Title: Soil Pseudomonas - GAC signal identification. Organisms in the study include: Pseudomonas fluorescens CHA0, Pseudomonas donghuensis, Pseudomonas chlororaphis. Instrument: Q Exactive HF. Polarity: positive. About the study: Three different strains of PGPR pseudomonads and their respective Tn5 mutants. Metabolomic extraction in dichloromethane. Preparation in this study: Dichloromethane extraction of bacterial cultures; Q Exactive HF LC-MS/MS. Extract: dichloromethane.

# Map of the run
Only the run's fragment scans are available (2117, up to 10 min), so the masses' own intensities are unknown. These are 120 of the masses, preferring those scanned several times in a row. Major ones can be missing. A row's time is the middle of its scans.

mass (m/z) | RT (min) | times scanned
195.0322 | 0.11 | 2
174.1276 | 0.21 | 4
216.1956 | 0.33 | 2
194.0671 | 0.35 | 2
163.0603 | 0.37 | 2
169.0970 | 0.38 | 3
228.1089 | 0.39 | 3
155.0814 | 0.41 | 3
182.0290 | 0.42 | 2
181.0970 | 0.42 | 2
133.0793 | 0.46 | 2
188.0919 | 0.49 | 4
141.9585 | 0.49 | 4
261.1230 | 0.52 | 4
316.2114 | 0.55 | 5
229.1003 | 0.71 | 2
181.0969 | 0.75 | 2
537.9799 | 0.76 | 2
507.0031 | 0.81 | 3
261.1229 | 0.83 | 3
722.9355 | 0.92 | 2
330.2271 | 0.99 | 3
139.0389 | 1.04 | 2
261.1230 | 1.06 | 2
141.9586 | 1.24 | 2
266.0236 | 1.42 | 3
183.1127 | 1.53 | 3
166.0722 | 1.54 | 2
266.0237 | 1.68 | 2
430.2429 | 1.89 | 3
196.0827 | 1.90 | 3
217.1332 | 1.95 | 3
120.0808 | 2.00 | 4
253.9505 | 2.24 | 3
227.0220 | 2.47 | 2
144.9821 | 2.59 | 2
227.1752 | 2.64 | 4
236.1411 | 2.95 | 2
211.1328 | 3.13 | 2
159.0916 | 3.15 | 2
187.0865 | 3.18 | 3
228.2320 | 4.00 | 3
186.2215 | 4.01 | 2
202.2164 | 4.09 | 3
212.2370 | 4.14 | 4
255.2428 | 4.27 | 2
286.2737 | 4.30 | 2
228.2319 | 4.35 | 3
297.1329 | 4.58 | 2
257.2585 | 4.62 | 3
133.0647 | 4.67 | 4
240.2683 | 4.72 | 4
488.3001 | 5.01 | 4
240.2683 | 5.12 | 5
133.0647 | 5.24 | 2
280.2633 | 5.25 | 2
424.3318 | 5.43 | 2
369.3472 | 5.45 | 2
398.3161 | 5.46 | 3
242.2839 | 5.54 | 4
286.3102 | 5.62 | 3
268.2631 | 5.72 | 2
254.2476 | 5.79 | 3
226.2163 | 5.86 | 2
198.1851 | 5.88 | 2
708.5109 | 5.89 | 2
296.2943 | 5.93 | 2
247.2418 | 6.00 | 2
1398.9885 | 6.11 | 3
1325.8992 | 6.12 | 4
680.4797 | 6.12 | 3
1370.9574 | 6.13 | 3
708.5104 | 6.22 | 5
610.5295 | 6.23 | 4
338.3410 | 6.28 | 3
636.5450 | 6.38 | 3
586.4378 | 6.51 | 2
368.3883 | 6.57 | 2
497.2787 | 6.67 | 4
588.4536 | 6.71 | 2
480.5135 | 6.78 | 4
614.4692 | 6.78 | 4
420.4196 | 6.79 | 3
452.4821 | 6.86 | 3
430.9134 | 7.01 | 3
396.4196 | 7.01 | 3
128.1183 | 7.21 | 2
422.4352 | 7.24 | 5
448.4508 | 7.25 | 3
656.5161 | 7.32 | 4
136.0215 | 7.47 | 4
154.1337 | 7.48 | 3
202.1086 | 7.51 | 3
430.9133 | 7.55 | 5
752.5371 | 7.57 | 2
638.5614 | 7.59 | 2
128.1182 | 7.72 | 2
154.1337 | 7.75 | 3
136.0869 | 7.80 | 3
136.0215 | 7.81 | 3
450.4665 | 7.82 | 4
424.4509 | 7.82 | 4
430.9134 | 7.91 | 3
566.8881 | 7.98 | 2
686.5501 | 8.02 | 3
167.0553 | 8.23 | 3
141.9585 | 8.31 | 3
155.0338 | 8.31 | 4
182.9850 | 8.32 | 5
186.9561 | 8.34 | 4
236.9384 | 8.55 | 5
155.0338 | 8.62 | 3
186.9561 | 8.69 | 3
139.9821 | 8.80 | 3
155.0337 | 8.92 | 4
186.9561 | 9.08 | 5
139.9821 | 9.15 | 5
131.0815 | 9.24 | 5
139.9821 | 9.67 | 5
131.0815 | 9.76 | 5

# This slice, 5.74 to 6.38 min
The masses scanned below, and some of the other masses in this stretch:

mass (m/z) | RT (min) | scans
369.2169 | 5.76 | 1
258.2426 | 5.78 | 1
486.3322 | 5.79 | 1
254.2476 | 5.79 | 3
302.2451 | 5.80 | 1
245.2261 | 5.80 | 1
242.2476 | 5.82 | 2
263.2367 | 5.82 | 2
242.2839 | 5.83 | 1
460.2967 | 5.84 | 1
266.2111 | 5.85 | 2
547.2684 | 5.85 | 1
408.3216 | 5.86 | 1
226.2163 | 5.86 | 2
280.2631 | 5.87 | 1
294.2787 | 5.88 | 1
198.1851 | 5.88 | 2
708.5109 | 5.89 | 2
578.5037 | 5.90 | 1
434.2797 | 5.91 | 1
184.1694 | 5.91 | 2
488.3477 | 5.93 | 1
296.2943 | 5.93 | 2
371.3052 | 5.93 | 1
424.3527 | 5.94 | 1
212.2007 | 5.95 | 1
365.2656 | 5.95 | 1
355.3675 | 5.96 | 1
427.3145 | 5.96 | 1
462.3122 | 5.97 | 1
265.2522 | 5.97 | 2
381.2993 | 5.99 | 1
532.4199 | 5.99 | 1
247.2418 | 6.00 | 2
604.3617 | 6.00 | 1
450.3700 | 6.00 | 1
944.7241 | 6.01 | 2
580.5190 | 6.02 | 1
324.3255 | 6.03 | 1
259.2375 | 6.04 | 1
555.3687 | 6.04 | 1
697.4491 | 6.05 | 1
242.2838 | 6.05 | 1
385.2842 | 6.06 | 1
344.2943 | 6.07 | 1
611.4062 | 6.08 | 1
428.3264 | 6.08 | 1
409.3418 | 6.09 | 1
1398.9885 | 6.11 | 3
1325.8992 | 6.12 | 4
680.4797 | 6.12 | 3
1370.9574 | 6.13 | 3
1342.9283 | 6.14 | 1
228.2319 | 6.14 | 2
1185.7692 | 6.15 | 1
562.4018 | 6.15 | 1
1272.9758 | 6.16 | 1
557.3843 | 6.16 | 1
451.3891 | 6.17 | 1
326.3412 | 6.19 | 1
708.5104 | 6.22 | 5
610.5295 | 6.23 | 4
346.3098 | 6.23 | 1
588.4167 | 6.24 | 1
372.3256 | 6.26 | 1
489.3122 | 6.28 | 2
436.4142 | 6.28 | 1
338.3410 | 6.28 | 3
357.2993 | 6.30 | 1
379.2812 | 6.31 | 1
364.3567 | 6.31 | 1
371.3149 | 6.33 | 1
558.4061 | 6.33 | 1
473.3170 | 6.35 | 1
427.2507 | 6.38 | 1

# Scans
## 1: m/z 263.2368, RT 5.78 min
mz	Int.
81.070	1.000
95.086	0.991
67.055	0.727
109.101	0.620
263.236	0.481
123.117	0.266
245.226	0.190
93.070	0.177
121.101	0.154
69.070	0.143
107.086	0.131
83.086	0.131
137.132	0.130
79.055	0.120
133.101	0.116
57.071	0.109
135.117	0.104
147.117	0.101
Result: The ion is C18H31O+. Likely class: Fatty Acyls.
Fragment ions: 263.236 C18H31O+ (precursor) | 245.226 C18H29+ loss of H2O | 147.117 C11H15+ | 137.132 C10H17+ | 135.117 C10H15+ | 133.101 C10H13+ | 123.117 C9H15+ | 121.101 C9H13+ | 109.101 C8H13+ | 107.086 C8H11+ | 95.086 C7H11+ | 93.070 C7H9+ | 83.086 C6H11+ | 81.070 C6H9+ | 79.055 C6H7+ | 69.070 C5H9+ | 67.055 C5H7+ | 57.071 C4H9+

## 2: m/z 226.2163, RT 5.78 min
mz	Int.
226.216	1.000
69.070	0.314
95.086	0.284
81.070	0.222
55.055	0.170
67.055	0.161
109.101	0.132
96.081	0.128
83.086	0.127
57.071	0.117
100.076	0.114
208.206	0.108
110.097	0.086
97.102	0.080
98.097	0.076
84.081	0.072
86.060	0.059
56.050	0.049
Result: C14H28NO+; most likely C14H27NO as [M+H]+. No structure assigned.
Fragment ions: 226.216 C14H28NO+ (precursor) | 208.206 C14H26N+ loss of H2O | 110.097 C7H12N+ | 109.101 C8H13+ | 100.076 C5H10NO+ | 98.097 C6H12N+ | 97.102 C7H13+ | 96.081 C6H10N+ | 95.086 C7H11+ | 86.060 C4H8NO+ | 84.081 C5H10N+ | 83.086 C6H11+ | 81.070 C6H9+ | 69.070 C5H9+ | 67.055 C5H7+ | 57.071 C4H9+ | 56.050 C3H6N+ | 55.055 C4H7+

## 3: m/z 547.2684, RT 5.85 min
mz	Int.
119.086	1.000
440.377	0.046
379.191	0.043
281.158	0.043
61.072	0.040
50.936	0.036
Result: Low-mass fragments fit 119.086 C9H11+. Ranked ion formulas (unconfirmed): C33H39O7+ 0.34. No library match.

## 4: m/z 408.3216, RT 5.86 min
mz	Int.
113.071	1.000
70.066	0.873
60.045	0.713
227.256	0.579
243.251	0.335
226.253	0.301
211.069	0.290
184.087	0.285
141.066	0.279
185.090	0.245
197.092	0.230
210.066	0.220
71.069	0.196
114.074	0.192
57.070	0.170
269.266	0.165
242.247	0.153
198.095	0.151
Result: Best ion formula, uncertain: C23H42N3O3+.
Fragment ions: 226.253 C15H32N+ | 197.092 C9H13N2O3+ | 184.087 C11H10N3+ | 141.066 C6H9N2O2+ | 113.071 C5H9N2O+ | 70.066 C4H8N+ | 60.045 C2H6NO+ | 57.070 C4H9+

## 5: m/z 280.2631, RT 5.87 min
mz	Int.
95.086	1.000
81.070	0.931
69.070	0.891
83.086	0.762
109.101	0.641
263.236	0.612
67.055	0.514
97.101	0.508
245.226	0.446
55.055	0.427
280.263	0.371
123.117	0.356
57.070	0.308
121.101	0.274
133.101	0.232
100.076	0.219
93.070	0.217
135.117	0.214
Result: A weak lead: FA 18:2 amide, C18H33NO, [M+H]+.
Fragment ions: 280.263 C18H34NO+ (precursor) | 263.236 C18H31O+ loss of NH3 | 245.226 C18H29+ loss of H2O + NH3 | 135.117 C10H15+ | 133.101 C10H13+ | 123.117 C9H15+ | 121.101 C9H13+ | 109.101 C8H13+ | 100.076 C5H10NO+ | 97.101 C7H13+ | 95.086 C7H11+ | 93.070 C7H9+ | 83.086 C6H11+ | 81.070 C6H9+ | 69.070 C5H9+ | 67.055 C5H7+ | 57.070 C4H9+ | 55.055 C4H7+

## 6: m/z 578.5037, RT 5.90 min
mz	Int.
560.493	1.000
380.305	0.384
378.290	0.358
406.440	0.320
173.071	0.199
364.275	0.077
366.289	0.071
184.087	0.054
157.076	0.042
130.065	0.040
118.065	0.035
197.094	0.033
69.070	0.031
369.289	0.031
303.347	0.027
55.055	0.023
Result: Neutral losses: H2O to 560.493. Ranked ion formulas (unconfirmed): C38H64N3O+ 0.45. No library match.

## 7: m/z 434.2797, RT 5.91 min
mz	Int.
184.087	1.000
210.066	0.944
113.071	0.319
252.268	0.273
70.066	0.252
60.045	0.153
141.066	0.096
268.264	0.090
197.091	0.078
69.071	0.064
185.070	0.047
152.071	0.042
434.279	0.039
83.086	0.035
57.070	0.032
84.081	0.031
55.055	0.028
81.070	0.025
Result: Ranked ion formulas (unconfirmed): C27H36N3O2+ 0.63. The first would be C27H35N3O2 as [M+H]+. If C27H36N3O2+: fragment formulas: 210.066 C12H8N3O+, 185.070 C11H9N2O+, 184.087 C11H10N3+, 152.071 C8H10NO2+, 141.066 C6H9N2O2+, 113.071 C5H9N2O+, 70.066 C4H8N+, 69.071 C5H9+, 60.045 C2H6NO+. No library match.

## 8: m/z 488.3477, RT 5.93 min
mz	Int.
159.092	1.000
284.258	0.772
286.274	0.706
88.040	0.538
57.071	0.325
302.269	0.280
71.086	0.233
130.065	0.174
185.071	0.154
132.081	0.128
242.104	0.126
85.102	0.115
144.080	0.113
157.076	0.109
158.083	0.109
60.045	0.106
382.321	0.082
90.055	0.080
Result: Best ion formula, uncertain: C28H46N3O4+.
Fragment ions: 382.321 C25H40N3+ | 302.269 C17H36NO3+ | 286.274 C17H36NO2+ | 284.258 C17H34NO2+ | 242.104 C14H14N2O2+• | 185.071 C11H9N2O+ | 159.092 C10H11N2+ | 158.083 C10H10N2+• | 157.076 C10H9N2+ | 144.080 C10H10N+ | 132.081 C9H10N+ | 130.065 C9H8N+ | 90.055 C3H8NO2+ | 88.040 C3H6NO2+ | 85.102 C6H13+ | 71.086 C5H11+ | 60.045 C2H6NO+ | 57.071 C4H9+

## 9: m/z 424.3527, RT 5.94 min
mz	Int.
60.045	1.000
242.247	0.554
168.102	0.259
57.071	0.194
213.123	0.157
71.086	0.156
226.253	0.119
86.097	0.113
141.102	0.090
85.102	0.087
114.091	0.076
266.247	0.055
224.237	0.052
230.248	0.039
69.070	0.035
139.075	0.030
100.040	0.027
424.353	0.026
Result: Best ion formula, uncertain: C24H46N3O3+. Another ion of the same compound would help confirm this.
Fragment ions: 424.353 C24H46N3O3+ (precursor) | 266.247 C17H32NO+ | 242.247 C15H32NO+ | 226.253 C15H32N+ | 224.237 C15H30N+ | 213.123 C10H17N2O3+ | 168.102 C9H14NO2+ | 141.102 C7H13N2O+ | 114.091 C6H12NO+ | 86.097 C5H12N+ | 85.102 C6H13+ | 71.086 C5H11+ | 60.045 C2H6NO+ | 57.071 C4H9+

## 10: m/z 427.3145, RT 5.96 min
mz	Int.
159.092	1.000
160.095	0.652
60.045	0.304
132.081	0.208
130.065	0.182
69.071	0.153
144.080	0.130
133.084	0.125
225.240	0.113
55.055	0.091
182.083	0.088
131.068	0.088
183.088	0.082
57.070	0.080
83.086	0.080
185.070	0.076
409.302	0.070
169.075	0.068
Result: Low-mass fragments fit 159.092 C10H11N2+, 144.080 C10H10N+, 132.081 C9H10N+, 130.065 C9H8N+, 83.086 C6H11+. Commonly read as 159.092 (tryptophan immonium), 130.065 (indole methylene), though other structures fit. No formula scored well. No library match.

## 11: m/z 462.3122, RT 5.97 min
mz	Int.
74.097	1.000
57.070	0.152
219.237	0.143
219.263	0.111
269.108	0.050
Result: Low-mass fragments fit 74.097 C4H12N+, 57.070 C4H9+. No formula scored well. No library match.

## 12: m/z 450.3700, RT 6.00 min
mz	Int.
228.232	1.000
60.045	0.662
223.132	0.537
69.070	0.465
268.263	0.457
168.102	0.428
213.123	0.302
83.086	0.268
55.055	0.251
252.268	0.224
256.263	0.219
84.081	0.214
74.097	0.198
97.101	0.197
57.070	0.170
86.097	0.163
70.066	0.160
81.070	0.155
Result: Low-mass fragments fit 97.101 C7H13+, 86.097 C5H12N+, 84.081 C5H10N+, 83.086 C6H11+, 81.070 C6H9+, 74.097 C4H12N+, 69.070 C5H9+. Commonly read as 86.097 (leucine or isoleucine immonium), 84.081 (lysine or pipecolate immonium), though other structures fit. No formula scored well. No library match.

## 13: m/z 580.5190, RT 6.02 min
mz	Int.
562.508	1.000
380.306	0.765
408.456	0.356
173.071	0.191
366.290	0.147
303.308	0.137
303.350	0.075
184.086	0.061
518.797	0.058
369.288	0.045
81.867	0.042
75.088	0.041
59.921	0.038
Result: Neutral losses: H2O to 562.508. Ranked ion formulas (unconfirmed): C38H66N3O+ 0.37. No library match.

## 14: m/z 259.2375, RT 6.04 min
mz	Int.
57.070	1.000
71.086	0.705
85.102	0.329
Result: C14H31N2O2+; most likely C14H30N2O2 as [M+H]+. No structure assigned.
Candidates for C14H30N2O2 [M+H]+, with the chance of each: Nitrosoxacin C, CC(C)CCCCCCCCCCCN(O)N=O, p=0.08 | CCCCCCCCCCCCCC[N+]([O-])=NO (in silico), p=0.06 | CCCCCCCCCCCCCCN[N+](=O)[O-] (in silico), p=0.04 | something else, p=0.82
Fragment ions: 85.102 C6H13+ | 71.086 C5H11+ | 57.070 C4H9+

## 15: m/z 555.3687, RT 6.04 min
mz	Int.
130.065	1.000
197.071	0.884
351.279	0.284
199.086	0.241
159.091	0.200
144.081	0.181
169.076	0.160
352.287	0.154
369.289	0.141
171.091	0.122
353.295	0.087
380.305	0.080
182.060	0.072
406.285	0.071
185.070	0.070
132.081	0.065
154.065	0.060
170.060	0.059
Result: Low-mass fragments fit 171.091 C11H11N2+, 159.091 C10H11N2+, 144.081 C10H10N+, 132.081 C9H10N+, 130.065 C9H8N+. Commonly read as 159.091 (tryptophan immonium), 130.065 (indole methylene), though other structures fit. Ranked ion formulas (unconfirmed): C35H47N4O2+ 0.10. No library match.

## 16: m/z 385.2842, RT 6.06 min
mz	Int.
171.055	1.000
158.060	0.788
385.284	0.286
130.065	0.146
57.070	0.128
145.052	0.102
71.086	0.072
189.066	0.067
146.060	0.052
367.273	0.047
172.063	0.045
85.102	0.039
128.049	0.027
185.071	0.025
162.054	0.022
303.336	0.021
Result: C24H37N2O2+; most likely C24H36N2O2 as [M+H]+. No structure assigned.
Fragment ions: 385.284 C24H37N2O2+ (precursor) | 189.066 C10H9N2O2+ | 171.055 C10H7N2O+ | 158.060 C10H8NO+ | 146.060 C9H8NO+ | 145.052 C9H7NO+• | 130.065 C9H8N+ | 71.086 C5H11+ | 57.070 C4H9+

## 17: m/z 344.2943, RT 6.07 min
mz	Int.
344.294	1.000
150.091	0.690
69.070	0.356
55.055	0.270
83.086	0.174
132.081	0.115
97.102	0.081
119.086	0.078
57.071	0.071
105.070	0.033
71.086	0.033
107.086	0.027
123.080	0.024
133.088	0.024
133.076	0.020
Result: Best ion formula, uncertain: C23H38NO+.
Fragment ions: 344.294 C23H38NO+ (precursor) | 150.091 C9H12NO+ | 132.081 C9H10N+ | 119.086 C9H11+ | 105.070 C8H9+ | 97.102 C7H13+ | 83.086 C6H11+ | 71.086 C5H11+ | 69.070 C5H9+ | 57.071 C4H9+ | 55.055 C4H7+

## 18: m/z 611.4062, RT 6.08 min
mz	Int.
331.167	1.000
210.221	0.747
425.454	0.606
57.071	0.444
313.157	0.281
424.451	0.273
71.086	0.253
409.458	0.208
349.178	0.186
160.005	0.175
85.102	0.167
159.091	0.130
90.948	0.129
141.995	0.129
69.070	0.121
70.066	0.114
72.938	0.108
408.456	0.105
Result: Low-mass fragments fit 85.102 C6H13+, 71.086 C5H11+, 70.066 C4H8N+, 69.070 C5H9+. No formula scored well. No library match.

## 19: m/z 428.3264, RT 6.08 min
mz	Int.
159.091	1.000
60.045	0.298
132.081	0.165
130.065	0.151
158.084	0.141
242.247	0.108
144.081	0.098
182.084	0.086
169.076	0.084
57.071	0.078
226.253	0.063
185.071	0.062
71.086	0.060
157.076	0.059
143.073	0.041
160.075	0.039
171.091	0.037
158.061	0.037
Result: Ranked ion formulas (unconfirmed): C26H42N3O2+ 0.80. The first would be C26H41N3O2 as [M+H]+. If C26H42N3O2+: peaks explained: 242.247 C15H32NO+, 226.253 C15H32N+, 185.071 C11H9N2O+, 169.076 C11H9N2+, 159.091 C10H11N2+, 157.076 C10H9N2+, 144.081 C10H10N+, 132.081 C9H10N+, 130.065 C9H8N+, 71.086 C5H11+, 60.045 C2H6NO+, 57.071 C4H9+. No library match.

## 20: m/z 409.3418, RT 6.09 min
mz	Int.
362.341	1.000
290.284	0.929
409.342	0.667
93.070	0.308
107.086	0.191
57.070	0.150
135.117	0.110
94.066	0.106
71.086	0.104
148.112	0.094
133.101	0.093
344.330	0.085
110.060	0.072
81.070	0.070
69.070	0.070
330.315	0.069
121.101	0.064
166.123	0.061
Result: Best ion formula, uncertain: C24H45N2O3+.
Fragment ions: 409.342 C24H45N2O3+ (precursor) | 290.284 C20H36N+ | 166.123 C10H16NO+ | 148.112 C10H14N+ | 135.117 C10H15+ | 133.101 C10H13+ | 121.101 C9H13+ | 110.060 C6H8NO+ | 107.086 C8H11+ | 94.066 C6H8N+ | 93.070 C7H9+ | 81.070 C6H9+ | 71.086 C5H11+ | 69.070 C5H9+ | 57.070 C4H9+

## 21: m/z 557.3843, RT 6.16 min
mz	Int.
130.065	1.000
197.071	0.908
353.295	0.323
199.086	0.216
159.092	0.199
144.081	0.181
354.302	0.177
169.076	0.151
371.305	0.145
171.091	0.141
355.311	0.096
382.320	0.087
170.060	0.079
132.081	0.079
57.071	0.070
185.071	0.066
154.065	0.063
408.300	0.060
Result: Low-mass fragments fit 171.091 C11H11N2+, 159.092 C10H11N2+, 144.081 C10H10N+, 132.081 C9H10N+, 130.065 C9H8N+. Commonly read as 159.092 (tryptophan immonium), 130.065 (indole methylene), though other structures fit. No formula scored well. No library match.

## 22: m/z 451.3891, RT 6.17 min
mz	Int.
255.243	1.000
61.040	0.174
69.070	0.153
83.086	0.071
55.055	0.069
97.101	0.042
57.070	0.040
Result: Best ion formula, uncertain: C27H51N2O3+.
Fragment ions: 255.243 C15H31N2O+ | 97.101 C7H13+ | 83.086 C6H11+ | 69.070 C5H9+ | 55.055 C4H7+

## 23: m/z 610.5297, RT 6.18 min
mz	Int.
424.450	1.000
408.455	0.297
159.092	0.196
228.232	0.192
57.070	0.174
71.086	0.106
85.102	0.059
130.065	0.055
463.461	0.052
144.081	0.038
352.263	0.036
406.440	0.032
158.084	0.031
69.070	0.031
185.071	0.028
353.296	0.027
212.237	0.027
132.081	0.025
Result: Best formula C39H67N3O2 as [M+H]+; not identified further.
Fragment ions: 424.450 C28H58NO+ | 408.455 C28H58N+ | 228.232 C14H30NO+ | 159.092 C10H11N2+ | 130.065 C9H8N+ | 85.102 C6H13+ | 71.086 C5H11+ | 57.070 C4H9+

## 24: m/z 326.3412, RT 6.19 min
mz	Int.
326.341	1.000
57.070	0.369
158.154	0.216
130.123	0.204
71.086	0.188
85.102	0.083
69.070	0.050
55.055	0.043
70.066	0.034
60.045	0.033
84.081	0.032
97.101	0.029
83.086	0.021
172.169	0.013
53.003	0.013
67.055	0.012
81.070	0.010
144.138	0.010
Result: C21H44NO+; most likely C21H43NO as [M+H]+. No structure assigned.
Fragment ions: 326.341 C21H44NO+ (precursor) | 158.154 C9H20NO+ | 130.123 C7H16NO+ | 97.101 C7H13+ | 85.102 C6H13+ | 84.081 C5H10N+ | 83.086 C6H11+ | 71.086 C5H11+ | 70.066 C4H8N+ | 69.070 C5H9+ | 60.045 C2H6NO+ | 57.070 C4H9+ | 55.055 C4H7+

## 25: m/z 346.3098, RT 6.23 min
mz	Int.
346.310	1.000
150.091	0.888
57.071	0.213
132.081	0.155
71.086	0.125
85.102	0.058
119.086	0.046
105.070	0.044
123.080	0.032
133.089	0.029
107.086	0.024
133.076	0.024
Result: Best ion formula, uncertain: C23H40NO+.
Fragment ions: 346.310 C23H40NO+ (precursor) | 150.091 C9H12NO+ | 132.081 C9H10N+ | 119.086 C9H11+ | 105.070 C8H9+ | 85.102 C6H13+ | 71.086 C5H11+ | 57.071 C4H9+

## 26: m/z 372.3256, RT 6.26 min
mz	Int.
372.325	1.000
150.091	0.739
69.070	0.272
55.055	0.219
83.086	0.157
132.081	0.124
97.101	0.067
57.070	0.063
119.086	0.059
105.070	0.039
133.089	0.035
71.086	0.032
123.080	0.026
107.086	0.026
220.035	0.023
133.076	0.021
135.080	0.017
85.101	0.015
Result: Low-mass fragments fit 150.091 C9H12NO+, 132.081 C9H10N+, 119.086 C9H11+, 105.070 C8H9+, 97.101 C7H13+, 83.086 C6H11+. No formula scored well. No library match.

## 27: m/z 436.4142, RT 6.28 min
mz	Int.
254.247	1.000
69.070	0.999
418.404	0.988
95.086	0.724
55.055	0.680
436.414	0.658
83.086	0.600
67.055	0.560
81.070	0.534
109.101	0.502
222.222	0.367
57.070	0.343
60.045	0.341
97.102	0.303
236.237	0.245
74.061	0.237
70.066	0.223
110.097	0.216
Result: Best ion formula, uncertain: C28H54NO2+.
Fragment ions: 436.414 C28H54NO2+ (precursor) | 418.404 C28H52NO+ loss of H2O | 254.247 C16H32NO+ | 236.237 C16H30N+ | 222.222 C15H28N+ | 110.097 C7H12N+ | 109.101 C8H13+ | 97.102 C7H13+ | 95.086 C7H11+ | 83.086 C6H11+ | 81.070 C6H9+ | 74.061 C3H8NO+ | 70.066 C4H8N+ | 69.070 C5H9+ | 67.055 C5H7+ | 60.045 C2H6NO+ | 57.070 C4H9+ | 55.055 C4H7+

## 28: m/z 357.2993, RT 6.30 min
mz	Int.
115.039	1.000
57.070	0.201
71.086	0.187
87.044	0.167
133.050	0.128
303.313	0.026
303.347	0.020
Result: C21H41O4+; most likely C21H40O4 as [M+H]+. No structure assigned. Likely class: Fatty Acyls.
Candidates for C21H40O4 [M+H]+, with the chance of each: bis(2-ethylhexyl) pentanedioate, CCCCC(CC)COC(=O)CCCC(=O)OCC(CC)CCCC, p=0.14 | bis(2-ethylhexyl) 2-methylbutanedioate, CCCCC(CC)COC(=O)CC(C)C(=O)OCC(CC)CCCC, p=0.03 | something else, p=0.83
Fragment ions: 133.050 C5H9O4+ | 115.039 C5H7O3+ | 87.044 C4H7O2+ | 71.086 C5H11+ | 57.070 C4H9+

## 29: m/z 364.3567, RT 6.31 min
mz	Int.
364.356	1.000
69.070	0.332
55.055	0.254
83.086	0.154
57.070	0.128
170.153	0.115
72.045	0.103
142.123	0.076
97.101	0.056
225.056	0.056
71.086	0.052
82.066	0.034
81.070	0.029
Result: C24H46NO+; most likely C24H45NO as [M+H]+. No structure assigned.
Fragment ions: 364.356 C24H46NO+ (precursor) | 170.153 C10H20NO+ | 142.123 C8H16NO+ | 97.101 C7H13+ | 83.086 C6H11+ | 82.066 C5H8N+ | 81.070 C6H9+ | 72.045 C3H6NO+ | 71.086 C5H11+ | 69.070 C5H9+ | 57.070 C4H9+ | 55.055 C4H7+

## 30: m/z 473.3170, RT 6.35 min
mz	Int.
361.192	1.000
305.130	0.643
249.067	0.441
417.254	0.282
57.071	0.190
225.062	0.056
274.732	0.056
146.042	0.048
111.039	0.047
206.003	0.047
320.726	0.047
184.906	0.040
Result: C29H46O3P+; most likely C29H45O3P as [M+H]+. No structure assigned. Likely class: Benzene and substituted derivatives.
Candidates for C29H45O3P [M+H]+, with the chance of each: CC(C)(C)c1ccc(OP(C)(=O)Oc2ccc(C(C)(C)C)cc2C(C)(C)C)c(C(C)(C)C)c1, p=0.25 | bis(2,4-ditert-butylphenyl) methyl phosphite, COP(Oc1ccc(C(C)(C)C)cc1C(C)(C)C)Oc1ccc(C(C)(C)C)cc1C(C)(C)C, p=0.14 | Cc1cc(C(C)(C)C)c(OP(O)Oc2ccc(C(C)(C)C)cc2C(C)(C)C)c(C(C)(C)C)c1, p=0.11 | something else, p=0.50
Fragment ions: 417.254 C25H38O3P+ loss of C4H8 | 361.192 C21H30O3P+ | 305.130 C17H22O3P+ | 249.067 C13H14O3P+ | 57.071 C4H9+

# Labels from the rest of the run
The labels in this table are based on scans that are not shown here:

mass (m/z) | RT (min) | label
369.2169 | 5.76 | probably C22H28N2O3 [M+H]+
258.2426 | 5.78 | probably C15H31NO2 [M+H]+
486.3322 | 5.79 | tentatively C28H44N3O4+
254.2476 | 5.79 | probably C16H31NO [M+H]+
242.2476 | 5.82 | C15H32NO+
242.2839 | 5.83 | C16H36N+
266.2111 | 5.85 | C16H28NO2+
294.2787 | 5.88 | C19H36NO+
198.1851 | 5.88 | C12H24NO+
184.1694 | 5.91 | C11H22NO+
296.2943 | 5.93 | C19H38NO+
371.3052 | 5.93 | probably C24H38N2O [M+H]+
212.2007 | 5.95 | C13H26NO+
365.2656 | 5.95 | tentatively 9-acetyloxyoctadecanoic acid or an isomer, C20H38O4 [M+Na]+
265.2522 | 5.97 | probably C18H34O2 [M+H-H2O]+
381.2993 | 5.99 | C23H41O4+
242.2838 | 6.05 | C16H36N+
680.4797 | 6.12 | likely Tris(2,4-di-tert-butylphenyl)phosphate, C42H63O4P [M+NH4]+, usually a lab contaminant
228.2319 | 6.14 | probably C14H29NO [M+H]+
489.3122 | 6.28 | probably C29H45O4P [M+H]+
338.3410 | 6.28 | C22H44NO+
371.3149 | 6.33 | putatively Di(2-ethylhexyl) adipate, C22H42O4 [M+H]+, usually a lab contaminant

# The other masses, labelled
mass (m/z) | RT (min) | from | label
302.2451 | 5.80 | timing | probably [M+Na]+ of the molecule that gives 280.2631 (tentatively FA 18:2 amide)
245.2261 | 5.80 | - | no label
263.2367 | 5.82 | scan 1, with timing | probably [M+H-NH3]+ of the molecule that gives 280.2631 (tentatively FA 18:2 amide)
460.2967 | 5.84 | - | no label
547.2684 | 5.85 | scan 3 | no label
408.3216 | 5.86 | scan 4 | tentatively C23H42N3O3+
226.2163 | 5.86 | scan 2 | probably C14H27NO [M+H]+
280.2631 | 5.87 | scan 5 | tentatively FA 18:2 amide, C18H33NO [M+H]+
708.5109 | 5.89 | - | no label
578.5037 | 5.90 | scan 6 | no label
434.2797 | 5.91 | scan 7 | no label
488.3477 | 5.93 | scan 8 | tentatively C28H46N3O4+
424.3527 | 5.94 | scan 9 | tentatively C24H46N3O3+
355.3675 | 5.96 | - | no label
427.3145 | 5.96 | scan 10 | no label
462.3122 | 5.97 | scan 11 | no label
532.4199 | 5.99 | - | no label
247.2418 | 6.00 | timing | probably [M+H-2H2O]+ of the molecule that gives 265.2522 (C18H34O2)
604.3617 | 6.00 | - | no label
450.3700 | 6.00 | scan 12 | no label
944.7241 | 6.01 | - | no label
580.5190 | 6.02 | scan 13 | no label
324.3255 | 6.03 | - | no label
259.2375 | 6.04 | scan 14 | probably C14H30N2O2 [M+H]+
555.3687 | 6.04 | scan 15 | no label
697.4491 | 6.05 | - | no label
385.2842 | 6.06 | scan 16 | probably C24H36N2O2 [M+H]+
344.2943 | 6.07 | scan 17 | tentatively C23H38NO+
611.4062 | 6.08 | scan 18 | no label
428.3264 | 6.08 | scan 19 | no label
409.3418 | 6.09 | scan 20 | tentatively C24H45N2O3+
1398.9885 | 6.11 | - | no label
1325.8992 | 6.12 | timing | probably [2M+H]+ of the molecule that gives 680.4797 (likely Tris(2,4-di-tert-butylphenyl)phosphate), usually a lab contaminant
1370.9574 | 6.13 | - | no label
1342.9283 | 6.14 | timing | probably [2M+NH4]+ of the molecule that gives 680.4797 (likely Tris(2,4-di-tert-butylphenyl)phosphate), usually a lab contaminant
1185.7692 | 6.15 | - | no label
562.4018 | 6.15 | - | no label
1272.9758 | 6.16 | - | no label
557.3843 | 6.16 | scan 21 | no label
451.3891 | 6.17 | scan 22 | tentatively C27H51N2O3+
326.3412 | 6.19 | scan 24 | probably C21H43NO [M+H]+
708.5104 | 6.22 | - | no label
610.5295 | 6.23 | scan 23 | probably C39H67N3O2 [M+H]+
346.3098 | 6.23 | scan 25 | tentatively C23H40NO+
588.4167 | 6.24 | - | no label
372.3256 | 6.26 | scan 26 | no label
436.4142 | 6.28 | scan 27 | tentatively C28H54NO2+
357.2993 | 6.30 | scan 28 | probably C21H40O4 [M+H]+
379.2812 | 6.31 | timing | probably [M+Na]+ of the molecule that gives 357.2993 (C21H40O4)
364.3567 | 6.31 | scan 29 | probably C24H45NO [M+H]+
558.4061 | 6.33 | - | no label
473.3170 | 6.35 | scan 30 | probably C29H45O3P [M+H]+
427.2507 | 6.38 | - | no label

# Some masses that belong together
- At 5.87 min, 3 masses probably come from one molecule, tentatively FA 18:2 amide (C18H33NO): 280.2631 [M+H]+, 302.2451 [M+Na]+ and 263.2367 [M+H-NH3]+.
- At 5.97 min, 2 masses probably come from one molecule, C18H34O2: 265.2522 [M+H-H2O]+ and 247.2418 [M+H-2H2O]+.
- At 6.12 min, 3 masses probably come from one molecule, likely Tris(2,4-di-tert-butylphenyl)phosphate (C42H63O4P), usually a lab contaminant: 680.4797 [M+NH4]+, 1325.8992 [2M+H]+ and 1342.9283 [2M+NH4]+.
- At 6.30 min, 2 masses probably come from one molecule, C21H40O4: 357.2993 [M+H]+ and 379.2812 [M+Na]+.